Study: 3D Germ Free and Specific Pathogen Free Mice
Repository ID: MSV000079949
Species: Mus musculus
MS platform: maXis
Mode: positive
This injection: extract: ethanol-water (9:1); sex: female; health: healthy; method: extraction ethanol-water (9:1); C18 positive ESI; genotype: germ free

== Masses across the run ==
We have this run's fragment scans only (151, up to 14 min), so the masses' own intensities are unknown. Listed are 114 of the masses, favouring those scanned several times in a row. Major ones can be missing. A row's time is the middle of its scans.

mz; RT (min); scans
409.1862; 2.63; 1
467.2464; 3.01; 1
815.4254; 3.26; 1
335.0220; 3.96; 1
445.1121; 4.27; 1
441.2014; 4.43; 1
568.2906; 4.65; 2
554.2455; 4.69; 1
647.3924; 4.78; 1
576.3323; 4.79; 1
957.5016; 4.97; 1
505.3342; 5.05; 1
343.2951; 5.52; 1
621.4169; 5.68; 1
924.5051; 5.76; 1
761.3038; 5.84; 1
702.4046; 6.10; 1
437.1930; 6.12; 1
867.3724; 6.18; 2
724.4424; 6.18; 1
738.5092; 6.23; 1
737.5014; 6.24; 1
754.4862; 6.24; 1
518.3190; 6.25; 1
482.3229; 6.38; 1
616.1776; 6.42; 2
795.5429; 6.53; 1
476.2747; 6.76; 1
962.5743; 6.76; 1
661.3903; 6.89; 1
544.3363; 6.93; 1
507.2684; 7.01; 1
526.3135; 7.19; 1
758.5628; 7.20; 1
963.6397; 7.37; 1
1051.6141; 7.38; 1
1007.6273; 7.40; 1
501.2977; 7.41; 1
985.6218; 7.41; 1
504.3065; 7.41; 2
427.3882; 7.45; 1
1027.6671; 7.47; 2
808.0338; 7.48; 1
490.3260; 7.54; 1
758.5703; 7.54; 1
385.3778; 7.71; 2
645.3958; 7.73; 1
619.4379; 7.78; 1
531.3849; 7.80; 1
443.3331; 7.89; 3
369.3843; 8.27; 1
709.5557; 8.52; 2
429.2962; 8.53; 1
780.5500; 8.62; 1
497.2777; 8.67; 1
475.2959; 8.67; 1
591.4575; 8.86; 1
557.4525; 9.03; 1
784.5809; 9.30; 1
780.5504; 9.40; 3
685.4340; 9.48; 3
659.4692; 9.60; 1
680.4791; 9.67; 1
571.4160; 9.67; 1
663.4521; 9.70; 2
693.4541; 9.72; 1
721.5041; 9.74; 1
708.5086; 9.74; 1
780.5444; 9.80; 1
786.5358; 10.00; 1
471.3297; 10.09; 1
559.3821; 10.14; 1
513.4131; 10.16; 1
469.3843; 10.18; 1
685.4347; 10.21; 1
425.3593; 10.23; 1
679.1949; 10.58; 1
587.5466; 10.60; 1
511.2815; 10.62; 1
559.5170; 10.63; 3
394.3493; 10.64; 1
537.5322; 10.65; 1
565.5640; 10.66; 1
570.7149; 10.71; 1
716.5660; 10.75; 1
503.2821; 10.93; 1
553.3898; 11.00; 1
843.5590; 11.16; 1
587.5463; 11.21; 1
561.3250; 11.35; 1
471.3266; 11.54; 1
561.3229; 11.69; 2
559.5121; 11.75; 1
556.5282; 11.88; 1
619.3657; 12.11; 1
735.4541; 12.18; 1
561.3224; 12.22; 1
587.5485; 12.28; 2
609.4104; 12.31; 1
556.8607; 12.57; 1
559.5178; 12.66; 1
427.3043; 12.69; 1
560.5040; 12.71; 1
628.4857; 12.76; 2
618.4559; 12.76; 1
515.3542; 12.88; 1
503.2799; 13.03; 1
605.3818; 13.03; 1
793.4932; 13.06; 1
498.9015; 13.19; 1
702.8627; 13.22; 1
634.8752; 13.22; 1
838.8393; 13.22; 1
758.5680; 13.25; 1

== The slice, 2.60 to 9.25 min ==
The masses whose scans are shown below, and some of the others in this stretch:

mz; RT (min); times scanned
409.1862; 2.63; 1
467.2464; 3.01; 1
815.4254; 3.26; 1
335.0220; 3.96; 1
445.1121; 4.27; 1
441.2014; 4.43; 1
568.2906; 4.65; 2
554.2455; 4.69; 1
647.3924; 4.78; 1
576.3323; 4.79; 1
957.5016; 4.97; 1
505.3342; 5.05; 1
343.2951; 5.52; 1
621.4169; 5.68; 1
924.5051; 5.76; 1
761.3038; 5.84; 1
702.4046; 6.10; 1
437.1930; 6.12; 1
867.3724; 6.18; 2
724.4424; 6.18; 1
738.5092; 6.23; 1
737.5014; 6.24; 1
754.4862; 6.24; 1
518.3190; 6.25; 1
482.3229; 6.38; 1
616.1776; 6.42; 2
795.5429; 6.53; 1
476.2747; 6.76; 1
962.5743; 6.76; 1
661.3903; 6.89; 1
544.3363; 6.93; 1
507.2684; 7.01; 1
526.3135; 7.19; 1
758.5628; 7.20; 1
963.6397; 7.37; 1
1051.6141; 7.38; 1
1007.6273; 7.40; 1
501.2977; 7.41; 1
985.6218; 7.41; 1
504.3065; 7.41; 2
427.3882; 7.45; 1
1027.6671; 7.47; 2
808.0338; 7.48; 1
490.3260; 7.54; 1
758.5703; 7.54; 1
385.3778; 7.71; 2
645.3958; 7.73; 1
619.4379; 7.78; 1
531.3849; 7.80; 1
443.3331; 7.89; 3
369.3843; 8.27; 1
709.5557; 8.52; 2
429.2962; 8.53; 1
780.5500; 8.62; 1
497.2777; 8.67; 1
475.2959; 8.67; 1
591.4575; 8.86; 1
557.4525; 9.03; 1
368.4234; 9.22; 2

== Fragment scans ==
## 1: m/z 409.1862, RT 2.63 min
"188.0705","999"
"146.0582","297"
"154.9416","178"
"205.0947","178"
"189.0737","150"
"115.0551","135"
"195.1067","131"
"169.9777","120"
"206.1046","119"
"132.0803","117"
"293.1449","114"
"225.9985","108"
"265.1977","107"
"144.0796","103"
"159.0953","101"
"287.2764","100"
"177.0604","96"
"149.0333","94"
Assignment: Assigned product ions: 188.0705 C11H10NO2+, 132.0803 C9H10N+, 115.0551 C9H7+. Likely formula C22H24N4O4 ([M+H]+, ion C22H25N4O4+). (p = 0.87)

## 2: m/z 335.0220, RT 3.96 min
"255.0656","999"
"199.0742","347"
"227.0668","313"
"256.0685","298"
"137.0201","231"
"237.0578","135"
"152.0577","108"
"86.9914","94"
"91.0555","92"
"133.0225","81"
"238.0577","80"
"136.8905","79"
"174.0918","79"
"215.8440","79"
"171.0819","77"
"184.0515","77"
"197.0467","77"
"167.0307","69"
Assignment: Precursor loses SO3 to 255.0656. Fragment formulas: 255.0656 C15H11O4+, 199.0742 C13H11O2+. Best ion formula, uncertain: C15H11O7S+. (p = 0.82).
Structure candidates for C15H10O7S [M+H]+, most likely first: 0.14 [3-(4-hydroxyphenyl)-4-oxochromen-7-yl] hydrogen sulfate, O=c1c(-c2ccc(O)cc2)coc2cc(OS(=O)(=O)O)ccc12; 0.11 Daidzein 4'-sulfate, O=c1c(-c2ccc(OS(=O)(=O)O)cc2)coc2cc(O)ccc12; 0.03 O=c1cc(-c2cccc(OS(=O)(=O)O)c2)oc2cc(O)ccc12; 0.72 something else

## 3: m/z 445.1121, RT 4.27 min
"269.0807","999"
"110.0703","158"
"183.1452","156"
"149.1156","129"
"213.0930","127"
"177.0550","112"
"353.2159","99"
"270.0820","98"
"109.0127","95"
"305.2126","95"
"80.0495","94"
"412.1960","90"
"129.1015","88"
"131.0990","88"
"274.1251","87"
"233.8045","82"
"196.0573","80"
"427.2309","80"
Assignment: Precursor loses C6H8O6 to 269.0807. Assigned ions: 269.0807 C16H13O4+, 177.0550 C10H9O3+, 109.0127 C2H5O5+. Best ion formula, uncertain: C22H21O10+. (p = 0.59).
Structure candidates for C22H20O10 [M+H]+, most likely first: 0.21 Formononetin 7-O-glucuronide, COc1ccc(-c2coc3cc(OC4OC(C(=O)O)C(O)C(O)C4O)ccc3c2=O)cc1; 0.04 COc1cc(OC2OC(C(=O)O)C(O)C(O)C2O)c2occ(-c3ccccc3)c(=O)c2c1; 0.03 COc1ccc2c(=O)c(-c3ccc(OC4OC(C(=O)O)C(O)C(O)C4O)cc3)coc2c1 (in silico); 0.72 something else

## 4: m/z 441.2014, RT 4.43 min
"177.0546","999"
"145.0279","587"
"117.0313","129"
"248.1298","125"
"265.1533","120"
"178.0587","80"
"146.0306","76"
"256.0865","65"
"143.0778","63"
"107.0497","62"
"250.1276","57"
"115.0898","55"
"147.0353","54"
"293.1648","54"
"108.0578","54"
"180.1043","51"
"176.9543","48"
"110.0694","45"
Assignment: Assigned ions: 265.1533 C14H21N2O3+, 177.0546 C10H9O3+, 145.0279 C9H5O2+. Likely Diferuloyl putrescine, COc1cc(C=CC(=O)NCCCCNC(=O)C=Cc2ccc(O)c(OC)c2)ccc1O (C24H28N2O6, [M+H]+). (p = 0.78).
Structure candidates for C24H28N2O6 [M+H]+, most likely first: 0.78 Diferuloyl putrescine, COc1cc(C=CC(=O)NCCCCNC(=O)C=Cc2ccc(O)c(OC)c2)ccc1O; 0.22 something else

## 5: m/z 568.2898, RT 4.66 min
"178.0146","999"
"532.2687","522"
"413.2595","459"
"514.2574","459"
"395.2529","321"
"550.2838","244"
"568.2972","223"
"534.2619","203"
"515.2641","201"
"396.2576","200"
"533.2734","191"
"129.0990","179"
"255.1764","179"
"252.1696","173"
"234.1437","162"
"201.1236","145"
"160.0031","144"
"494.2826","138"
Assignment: Assigned product ions: 550.2838 C27H45NNaO7S+, 178.0146 C3H9NNaO4S+. Likely formula C27H47NO8S ([M+Na]+, ion C27H47NNaO8S+). (p = 0.98). Class: Steroids and steroid derivatives.
Structure candidates for C27H47NO8S [M+Na]+, most likely first: 0.44 CC(CCC(=O)NC(CO)CS(=O)(=O)O)C1CCC2C3C(O)CC4CC(O)CCC4(C)C3CC(O)C12C; 0.04 CC(CCC(=O)NCC(O)CS(=O)(=O)O)C1CCC2C3C(O)CC4CC(O)CCC4(C)C3CC(O)C12C (in silico); 0.52 something else

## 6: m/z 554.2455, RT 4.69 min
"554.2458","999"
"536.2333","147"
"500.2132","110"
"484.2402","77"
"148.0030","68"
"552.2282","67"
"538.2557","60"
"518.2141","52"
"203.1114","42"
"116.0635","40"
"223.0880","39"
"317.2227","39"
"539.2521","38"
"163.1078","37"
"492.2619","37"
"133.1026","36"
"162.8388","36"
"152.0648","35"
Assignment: Precursor loses H2O to 536.2333, 3 H2O to 500.2132. Formula candidates: C30H34F2N3O5+, score 0.17.

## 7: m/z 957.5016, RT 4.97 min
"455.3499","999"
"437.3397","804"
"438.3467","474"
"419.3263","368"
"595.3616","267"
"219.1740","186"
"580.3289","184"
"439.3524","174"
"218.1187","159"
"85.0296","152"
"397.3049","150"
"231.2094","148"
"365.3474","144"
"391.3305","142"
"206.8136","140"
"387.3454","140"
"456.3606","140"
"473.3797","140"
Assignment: Fragments: 595.3616 C36H51O7+, 455.3499 C30H47O3+, 437.3397 C30H45O2+, 387.3454 C23H47O4+, 231.2094 C17H27+, 219.1740 C15H23O+. Best ion formula, uncertain: C48H77O19+. (p = 0.58).
Structure candidates for C48H76O19 [M+H]+, most likely first: 0.14 CC1OC(OC2C(OC3C(OC4CCC5(C)C(CCC6(C)C5C(=O)C=C5C7CC(C)(C)CC(O)C7(C)CCC56C)C4(C)CO)OC(C(=O)O)C(O)C3O)OC(CO)C(O)C2O)C(O)C(O)C1O; 0.07 CC1OC(OC2CC(C)(C)CC3C4=CC(=O)C5C6(C)CCC(OC7OC(C(=O)O)C(O)C(O)C7OC7OC(CO)C(O)C(O)C7O)C(C)(CO)C6CCC5(C)C4(C)CCC23C)C(O)C(O)C1O; 0.06 CC1OC(OC2C(OC3C(OC4CCC5(C)C(CCC6(C)C5CC=C5C7CC(C)(C)CC(O)C7(C)C(=O)CC56CO)C4(C)C)OC(C(=O)O)C(O)C3O)OC(CO)C(O)C2O)C(O)C(O)C1O; 0.04 CC1OC(OC2C(O)C(OC3CCC4(C)C(CCC5(C)C4CC=C4C6CC(C)(C)CCC6(C(=O)OC6OC(CO)C(O)C(O)C6O)CCC45C)C3(C)CO)OC(C(=O)O)C2O)C(O)C(O)C1O; 0.69 something else

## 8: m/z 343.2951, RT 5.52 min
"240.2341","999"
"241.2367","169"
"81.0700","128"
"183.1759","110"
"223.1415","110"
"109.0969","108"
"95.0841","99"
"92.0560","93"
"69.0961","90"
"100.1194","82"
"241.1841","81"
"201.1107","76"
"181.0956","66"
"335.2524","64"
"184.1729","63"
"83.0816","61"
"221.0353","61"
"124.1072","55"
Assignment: Composition C19H39N2O3+; not identified further.

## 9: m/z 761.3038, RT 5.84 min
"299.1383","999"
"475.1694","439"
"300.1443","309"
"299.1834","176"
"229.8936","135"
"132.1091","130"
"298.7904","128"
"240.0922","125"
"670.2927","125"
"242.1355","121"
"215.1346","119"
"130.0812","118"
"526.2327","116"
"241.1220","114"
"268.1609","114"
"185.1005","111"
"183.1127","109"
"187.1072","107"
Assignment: Likely formula C39H44N4O12 ([M+H]+, ion C39H45N4O12+). A better scan would help confirm this. (p = 0.72).
Structure candidates for C39H44N4O12 [M+H]+, most likely first: 0.15 Bilirubin glucuronide, C=CC1=C(C)C(=Cc2[nH]c(Cc3[nH]c(C=C4NC(=O)C(C)=C4C=C)c(C)c3CCC(=O)O)c(CCC(=O)OC3OC(C(=O)O)C(O)C(O)C3O)c2C)NC1=O; 0.11 mono(glucosyluronic acid)bilirubin, C=CC1=C(C)C(=Cc2[nH]c(Cc3[nH]c(C=C4NC(=O)C(C)=C4C=C)c(C)c3CCC(=O)OC3OC(C(=O)O)C(O)C(O)C3O)c(CCC(=O)O)c2C)NC1=O; 0.04 C=CC1=C(C)C(=Cc2[nH]c(Cc3[nH]c(C=C4NC(=O)C(C)=C4C=C)c(C)c3CCC(=O)O)c(CCC(=O)OC3C(O)OC(C(=O)O)C(O)C3O)c2C)NC1=O; 0.70 something else

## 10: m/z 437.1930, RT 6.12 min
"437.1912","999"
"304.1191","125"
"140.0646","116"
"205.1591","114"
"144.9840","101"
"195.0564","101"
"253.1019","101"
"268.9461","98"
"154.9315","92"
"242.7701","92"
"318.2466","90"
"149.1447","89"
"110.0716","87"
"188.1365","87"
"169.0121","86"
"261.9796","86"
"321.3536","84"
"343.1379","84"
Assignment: Best ion formula, uncertain: C24H30NaO6+. A better scan would help confirm this.

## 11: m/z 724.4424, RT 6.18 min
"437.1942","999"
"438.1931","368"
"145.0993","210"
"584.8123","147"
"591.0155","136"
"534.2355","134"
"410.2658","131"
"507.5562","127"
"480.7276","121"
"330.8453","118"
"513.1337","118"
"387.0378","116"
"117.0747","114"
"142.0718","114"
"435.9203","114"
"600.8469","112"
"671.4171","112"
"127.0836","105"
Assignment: Not annotated.

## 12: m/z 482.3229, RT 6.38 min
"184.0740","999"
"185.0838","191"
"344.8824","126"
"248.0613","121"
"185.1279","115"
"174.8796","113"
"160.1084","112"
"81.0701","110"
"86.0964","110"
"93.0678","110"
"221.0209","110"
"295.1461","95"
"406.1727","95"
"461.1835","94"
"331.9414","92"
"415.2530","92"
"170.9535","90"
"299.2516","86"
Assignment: Fragments with one fitting formula: 86.0964 C5H12N+, 81.0701 C6H9+.

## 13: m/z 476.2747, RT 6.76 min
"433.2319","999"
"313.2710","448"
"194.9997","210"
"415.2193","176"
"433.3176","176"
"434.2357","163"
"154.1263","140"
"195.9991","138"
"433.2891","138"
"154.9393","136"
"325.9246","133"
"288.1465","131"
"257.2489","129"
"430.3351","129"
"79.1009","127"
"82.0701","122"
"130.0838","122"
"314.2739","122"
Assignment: Peaks explained: 433.2319 C19H39NaO7P+, 195.9991 C2H8NNaO6P+. Likely the lipid LPE 16:0 (C21H44NO7P, [M+Na]+).

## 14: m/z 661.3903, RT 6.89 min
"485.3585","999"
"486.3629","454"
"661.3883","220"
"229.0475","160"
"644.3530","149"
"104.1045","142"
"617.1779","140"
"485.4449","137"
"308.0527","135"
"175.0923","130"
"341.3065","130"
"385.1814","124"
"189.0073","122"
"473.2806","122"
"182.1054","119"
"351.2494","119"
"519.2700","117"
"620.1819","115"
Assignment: Precursor loses C6H8O6 to 485.3585.

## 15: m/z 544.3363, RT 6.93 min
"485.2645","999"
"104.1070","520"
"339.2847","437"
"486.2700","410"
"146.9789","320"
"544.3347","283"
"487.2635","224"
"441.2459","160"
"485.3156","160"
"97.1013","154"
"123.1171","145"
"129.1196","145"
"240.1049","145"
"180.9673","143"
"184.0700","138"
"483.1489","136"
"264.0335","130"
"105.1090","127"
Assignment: Precursor loses C3H9N to 485.2645. Peaks explained: 485.2645 C23H43NaO7P+, 123.1171 C9H15+, 104.1070 C5H14NO+, 97.1013 C7H13+. Likely formula C26H52NO7P ([M+Na]+, ion C26H52NNaO7P+). (p = 0.71)

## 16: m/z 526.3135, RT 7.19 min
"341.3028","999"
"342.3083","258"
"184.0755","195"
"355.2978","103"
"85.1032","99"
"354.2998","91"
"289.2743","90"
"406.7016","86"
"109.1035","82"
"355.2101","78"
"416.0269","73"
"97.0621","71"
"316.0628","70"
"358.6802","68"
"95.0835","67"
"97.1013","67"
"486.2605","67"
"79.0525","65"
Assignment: Peaks explained: 354.2998 C21H40NO3+, 184.0755 C12H10NO+. Best ion formula, uncertain: C24H49NO9P+.

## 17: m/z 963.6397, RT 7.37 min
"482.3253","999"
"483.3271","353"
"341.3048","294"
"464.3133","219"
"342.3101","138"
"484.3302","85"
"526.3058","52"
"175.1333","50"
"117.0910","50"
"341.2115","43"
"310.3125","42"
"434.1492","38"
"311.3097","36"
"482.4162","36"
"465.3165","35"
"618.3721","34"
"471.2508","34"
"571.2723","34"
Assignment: Best ion formula, uncertain: C46H97N2O14P2+. A better scan would help confirm this. (p = 0.73)

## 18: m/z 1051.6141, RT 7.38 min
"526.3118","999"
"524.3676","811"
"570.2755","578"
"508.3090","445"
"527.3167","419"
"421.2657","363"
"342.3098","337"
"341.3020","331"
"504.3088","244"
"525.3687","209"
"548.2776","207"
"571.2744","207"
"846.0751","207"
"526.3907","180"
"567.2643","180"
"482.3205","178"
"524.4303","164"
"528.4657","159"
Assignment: Best ion formula, uncertain: C48H97N2O18P2+. A better scan would help confirm this. Much of the strong signal is not assigned to this ion.

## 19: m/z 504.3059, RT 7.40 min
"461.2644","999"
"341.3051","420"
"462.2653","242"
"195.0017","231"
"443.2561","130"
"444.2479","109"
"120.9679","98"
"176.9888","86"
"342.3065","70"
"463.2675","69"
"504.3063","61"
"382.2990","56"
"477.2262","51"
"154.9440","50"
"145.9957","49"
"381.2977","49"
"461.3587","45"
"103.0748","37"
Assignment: Assigned product ions: 461.2644 C21H43NaO7P+, 341.3051 C21H41O3+, 195.0017 C3H9NaO6P+. Tentative: LPE 18:0 (C23H48NO7P, [M+Na]+).

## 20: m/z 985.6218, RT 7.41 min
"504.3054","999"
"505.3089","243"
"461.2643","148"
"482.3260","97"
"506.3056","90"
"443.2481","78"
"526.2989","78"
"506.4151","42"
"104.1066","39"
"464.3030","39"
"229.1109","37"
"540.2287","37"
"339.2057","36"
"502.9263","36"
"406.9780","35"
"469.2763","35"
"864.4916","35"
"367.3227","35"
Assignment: Comes out with scan 19, and the two masses fit one molecule, C23H48NO7P, as [M+Na]+ there and [2M+Na]+ here. So this ion is probably C46H96N2NaO14P2+.

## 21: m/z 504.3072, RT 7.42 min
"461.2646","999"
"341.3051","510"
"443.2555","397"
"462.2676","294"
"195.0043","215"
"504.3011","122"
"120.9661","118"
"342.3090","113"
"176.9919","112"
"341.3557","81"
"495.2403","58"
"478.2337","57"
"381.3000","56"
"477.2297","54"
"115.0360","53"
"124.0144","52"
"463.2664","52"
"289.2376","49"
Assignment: Assigned ions: 461.2646 C21H43NaO7P+, 443.2555 C21H41NaO6P+, 341.3051 C21H41O3+. Tentative: LPE 18:0 (C23H48NO7P, [M+Na]+).

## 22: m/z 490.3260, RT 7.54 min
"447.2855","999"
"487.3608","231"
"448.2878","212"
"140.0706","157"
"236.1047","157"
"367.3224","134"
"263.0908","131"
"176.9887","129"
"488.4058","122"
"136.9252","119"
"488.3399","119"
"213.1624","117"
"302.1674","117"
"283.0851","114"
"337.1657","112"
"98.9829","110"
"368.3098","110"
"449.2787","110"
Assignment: Best ion formula, uncertain: C23H50NNaO6P+. A better scan would help confirm this.

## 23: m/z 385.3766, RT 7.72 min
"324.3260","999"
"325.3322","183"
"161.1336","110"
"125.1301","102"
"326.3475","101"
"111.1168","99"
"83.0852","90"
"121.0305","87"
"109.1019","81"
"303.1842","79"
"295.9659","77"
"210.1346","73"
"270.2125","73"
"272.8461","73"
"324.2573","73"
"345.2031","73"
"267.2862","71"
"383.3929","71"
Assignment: Best ion formula, uncertain: C23H49N2O2+. A better scan would help confirm this. (p = 0.79).
Structure candidates for C23H48N2O2 [M+H]+, most likely first: 0.13 N,N-dimethyl-3-(octadecanoylamino)propan-1-amine oxide, CCCCCCCCCCCCCCCCCC(=O)NCCC[N+](C)(C)[O-]; 0.87 something else

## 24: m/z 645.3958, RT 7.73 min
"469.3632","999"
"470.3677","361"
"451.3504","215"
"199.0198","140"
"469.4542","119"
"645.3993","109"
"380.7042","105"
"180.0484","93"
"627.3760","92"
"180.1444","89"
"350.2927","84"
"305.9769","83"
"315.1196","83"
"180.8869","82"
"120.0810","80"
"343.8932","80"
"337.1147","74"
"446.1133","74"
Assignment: Precursor loses C6H8O6 to 469.3632. Fragment formulas: 469.3632 C29H50NaO3+, 315.1196 C16H20NaO5+. Best ion formula, uncertain: C35H58NaO9+. (p = 0.82)

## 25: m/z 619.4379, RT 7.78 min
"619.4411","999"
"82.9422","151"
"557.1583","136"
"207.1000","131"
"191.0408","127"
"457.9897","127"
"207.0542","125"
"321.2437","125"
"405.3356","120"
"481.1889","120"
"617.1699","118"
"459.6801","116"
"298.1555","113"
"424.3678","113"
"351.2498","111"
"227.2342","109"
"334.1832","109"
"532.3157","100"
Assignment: Best ion formula, uncertain: C31H64NaO10+. This ion alone may not settle the call.

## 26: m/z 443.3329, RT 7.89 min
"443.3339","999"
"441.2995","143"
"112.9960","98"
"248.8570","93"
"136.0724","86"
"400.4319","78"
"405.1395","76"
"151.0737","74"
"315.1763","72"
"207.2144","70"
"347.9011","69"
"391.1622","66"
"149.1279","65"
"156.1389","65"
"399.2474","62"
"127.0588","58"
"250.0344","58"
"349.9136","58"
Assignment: Fragments with one fitting formula: 156.1389 C9H18NO+, 149.1279 C6H17N2O2+.

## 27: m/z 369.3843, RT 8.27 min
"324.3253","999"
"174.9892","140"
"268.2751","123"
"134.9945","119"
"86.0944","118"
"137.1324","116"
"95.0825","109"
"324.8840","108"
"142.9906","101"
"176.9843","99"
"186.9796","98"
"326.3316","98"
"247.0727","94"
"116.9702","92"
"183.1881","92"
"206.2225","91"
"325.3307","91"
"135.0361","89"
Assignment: Peaks explained: 324.3253 C21H42NO+, 137.1324 C10H17+. Best ion formula, uncertain: C23H49N2O+. (p = 0.68).
Structure candidates for C23H48N2O [M+H]+, most likely first: 0.47 Stearamidopropyl dimethylamine, CCCCCCCCCCCCCCCCCC(=O)NCCCN(C)C; 0.08 N-[3-(dimethylamino)propyl]-16-methylheptadecanamide, CC(C)CCCCCCCCCCCCCCC(=O)NCCCN(C)C; 0.45 something else

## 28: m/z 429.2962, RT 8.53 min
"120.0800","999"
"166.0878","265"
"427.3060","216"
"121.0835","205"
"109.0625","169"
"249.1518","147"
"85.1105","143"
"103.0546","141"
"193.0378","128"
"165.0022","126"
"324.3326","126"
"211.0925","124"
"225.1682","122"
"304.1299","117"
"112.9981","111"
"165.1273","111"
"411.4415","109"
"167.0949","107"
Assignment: Fragments with one fitting formula: 120.0800 C8H10N+, 103.0546 C8H7+. Possible markers: 120.0800 (phenylalanine immonium).

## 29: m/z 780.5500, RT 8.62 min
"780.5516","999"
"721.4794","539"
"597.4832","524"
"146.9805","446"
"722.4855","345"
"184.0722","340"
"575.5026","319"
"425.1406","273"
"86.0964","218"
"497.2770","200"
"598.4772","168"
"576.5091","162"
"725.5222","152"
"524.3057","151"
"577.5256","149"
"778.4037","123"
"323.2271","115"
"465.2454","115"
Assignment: Precursor loses C3H9N to 721.4794. Likely formula C42H80NO8P ([M+Na]+, ion C42H80NNaO8P+).

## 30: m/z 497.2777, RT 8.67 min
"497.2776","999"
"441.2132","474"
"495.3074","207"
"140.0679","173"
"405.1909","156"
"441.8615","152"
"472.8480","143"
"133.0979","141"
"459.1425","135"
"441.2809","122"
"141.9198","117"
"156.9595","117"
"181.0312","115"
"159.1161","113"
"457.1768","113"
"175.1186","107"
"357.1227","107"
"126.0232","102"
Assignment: Best ion formula, uncertain: C28H43NaO4P+. This ion alone may not settle the call.

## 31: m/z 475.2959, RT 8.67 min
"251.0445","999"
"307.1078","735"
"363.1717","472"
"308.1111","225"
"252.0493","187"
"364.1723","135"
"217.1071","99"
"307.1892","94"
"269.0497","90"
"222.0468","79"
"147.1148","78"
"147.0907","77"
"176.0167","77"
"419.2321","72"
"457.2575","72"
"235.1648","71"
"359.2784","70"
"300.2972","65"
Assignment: Assigned ions: 419.2321 C24H36O4P+, 363.1717 C20H28O4P+, 307.1078 C16H20O4P+. Best ion formula, uncertain: C28H44O4P+.

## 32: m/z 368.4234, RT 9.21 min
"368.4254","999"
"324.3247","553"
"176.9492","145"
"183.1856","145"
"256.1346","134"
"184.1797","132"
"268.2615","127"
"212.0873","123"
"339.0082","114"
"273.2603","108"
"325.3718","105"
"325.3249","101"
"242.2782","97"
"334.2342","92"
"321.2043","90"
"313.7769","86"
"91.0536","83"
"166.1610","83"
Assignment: Best ion formula, uncertain: C25H54N+. A better scan would help confirm this. Much of the strong signal is not assigned to this ion.

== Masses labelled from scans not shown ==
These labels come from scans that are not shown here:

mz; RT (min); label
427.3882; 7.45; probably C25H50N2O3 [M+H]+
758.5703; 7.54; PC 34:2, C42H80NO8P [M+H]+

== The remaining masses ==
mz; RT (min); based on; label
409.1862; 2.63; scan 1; probably C22H24N4O4 [M+H]+
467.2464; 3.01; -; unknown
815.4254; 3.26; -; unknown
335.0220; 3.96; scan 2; tentatively C15H11O7S+
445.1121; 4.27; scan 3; tentatively C22H21O10+
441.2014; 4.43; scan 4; likely Diferuloyl putrescine, C24H28N2O6 [M+H]+
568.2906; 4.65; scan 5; probably C27H47NO8S [M+Na]+
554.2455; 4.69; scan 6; unknown
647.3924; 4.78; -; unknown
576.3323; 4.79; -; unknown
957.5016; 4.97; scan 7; tentatively C48H77O19+
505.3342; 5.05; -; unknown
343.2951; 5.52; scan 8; probably C19H39N2O3+
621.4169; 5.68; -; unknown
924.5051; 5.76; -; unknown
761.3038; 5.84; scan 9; probably C39H44N4O12 [M+H]+
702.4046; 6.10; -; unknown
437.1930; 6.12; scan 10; tentatively C24H30NaO6+
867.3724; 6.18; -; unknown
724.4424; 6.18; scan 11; unknown
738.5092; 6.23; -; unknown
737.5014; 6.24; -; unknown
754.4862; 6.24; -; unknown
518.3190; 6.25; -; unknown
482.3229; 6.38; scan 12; unknown
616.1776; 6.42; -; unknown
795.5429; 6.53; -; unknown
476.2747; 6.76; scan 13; likely LPE 16:0, C21H44NO7P [M+Na]+
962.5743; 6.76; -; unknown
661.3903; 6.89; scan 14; unknown
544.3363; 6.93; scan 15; probably C26H52NO7P [M+Na]+
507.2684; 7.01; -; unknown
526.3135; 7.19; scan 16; tentatively C24H49NO9P+
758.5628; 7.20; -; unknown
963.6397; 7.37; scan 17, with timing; probably [2M+H]+ of the molecule that gives 504.3065 (tentatively LPE 18:0 or an isomer)
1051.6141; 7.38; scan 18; tentatively C48H97N2O18P2+ (the spectrum may be mixed)
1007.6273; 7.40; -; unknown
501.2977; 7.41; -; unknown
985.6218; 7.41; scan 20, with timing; probably [2M+Na]+ of the molecule that gives 504.3065 (tentatively LPE 18:0 or an isomer)
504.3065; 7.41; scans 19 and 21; tentatively LPE 18:0 or an isomer, C23H48NO7P [M+Na]+
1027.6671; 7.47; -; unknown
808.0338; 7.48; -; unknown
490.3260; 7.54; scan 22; tentatively C23H50NNaO6P+
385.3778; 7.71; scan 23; tentatively C23H49N2O2+
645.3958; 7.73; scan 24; tentatively C35H58NaO9+
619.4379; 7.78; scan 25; tentatively C31H64NaO10+
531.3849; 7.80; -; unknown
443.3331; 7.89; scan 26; unknown
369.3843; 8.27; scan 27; tentatively C23H49N2O+
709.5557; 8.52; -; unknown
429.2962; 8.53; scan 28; unknown
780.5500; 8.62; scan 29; probably C42H80NO8P [M+Na]+
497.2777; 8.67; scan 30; tentatively C28H43NaO4P+
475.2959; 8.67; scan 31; tentatively C28H44O4P+
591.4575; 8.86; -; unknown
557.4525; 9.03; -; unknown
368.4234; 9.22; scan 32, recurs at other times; tentatively C25H54N+ (the spectrum may be mixed) (perhaps background, or a peak's tail)

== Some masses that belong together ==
- At 7.41 min, 3 masses probably come from one molecule, tentatively LPE 18:0 or an isomer (C23H48NO7P): 504.3065 [M+Na]+, 963.6397 [2M+H]+ and 985.6218 [2M+Na]+.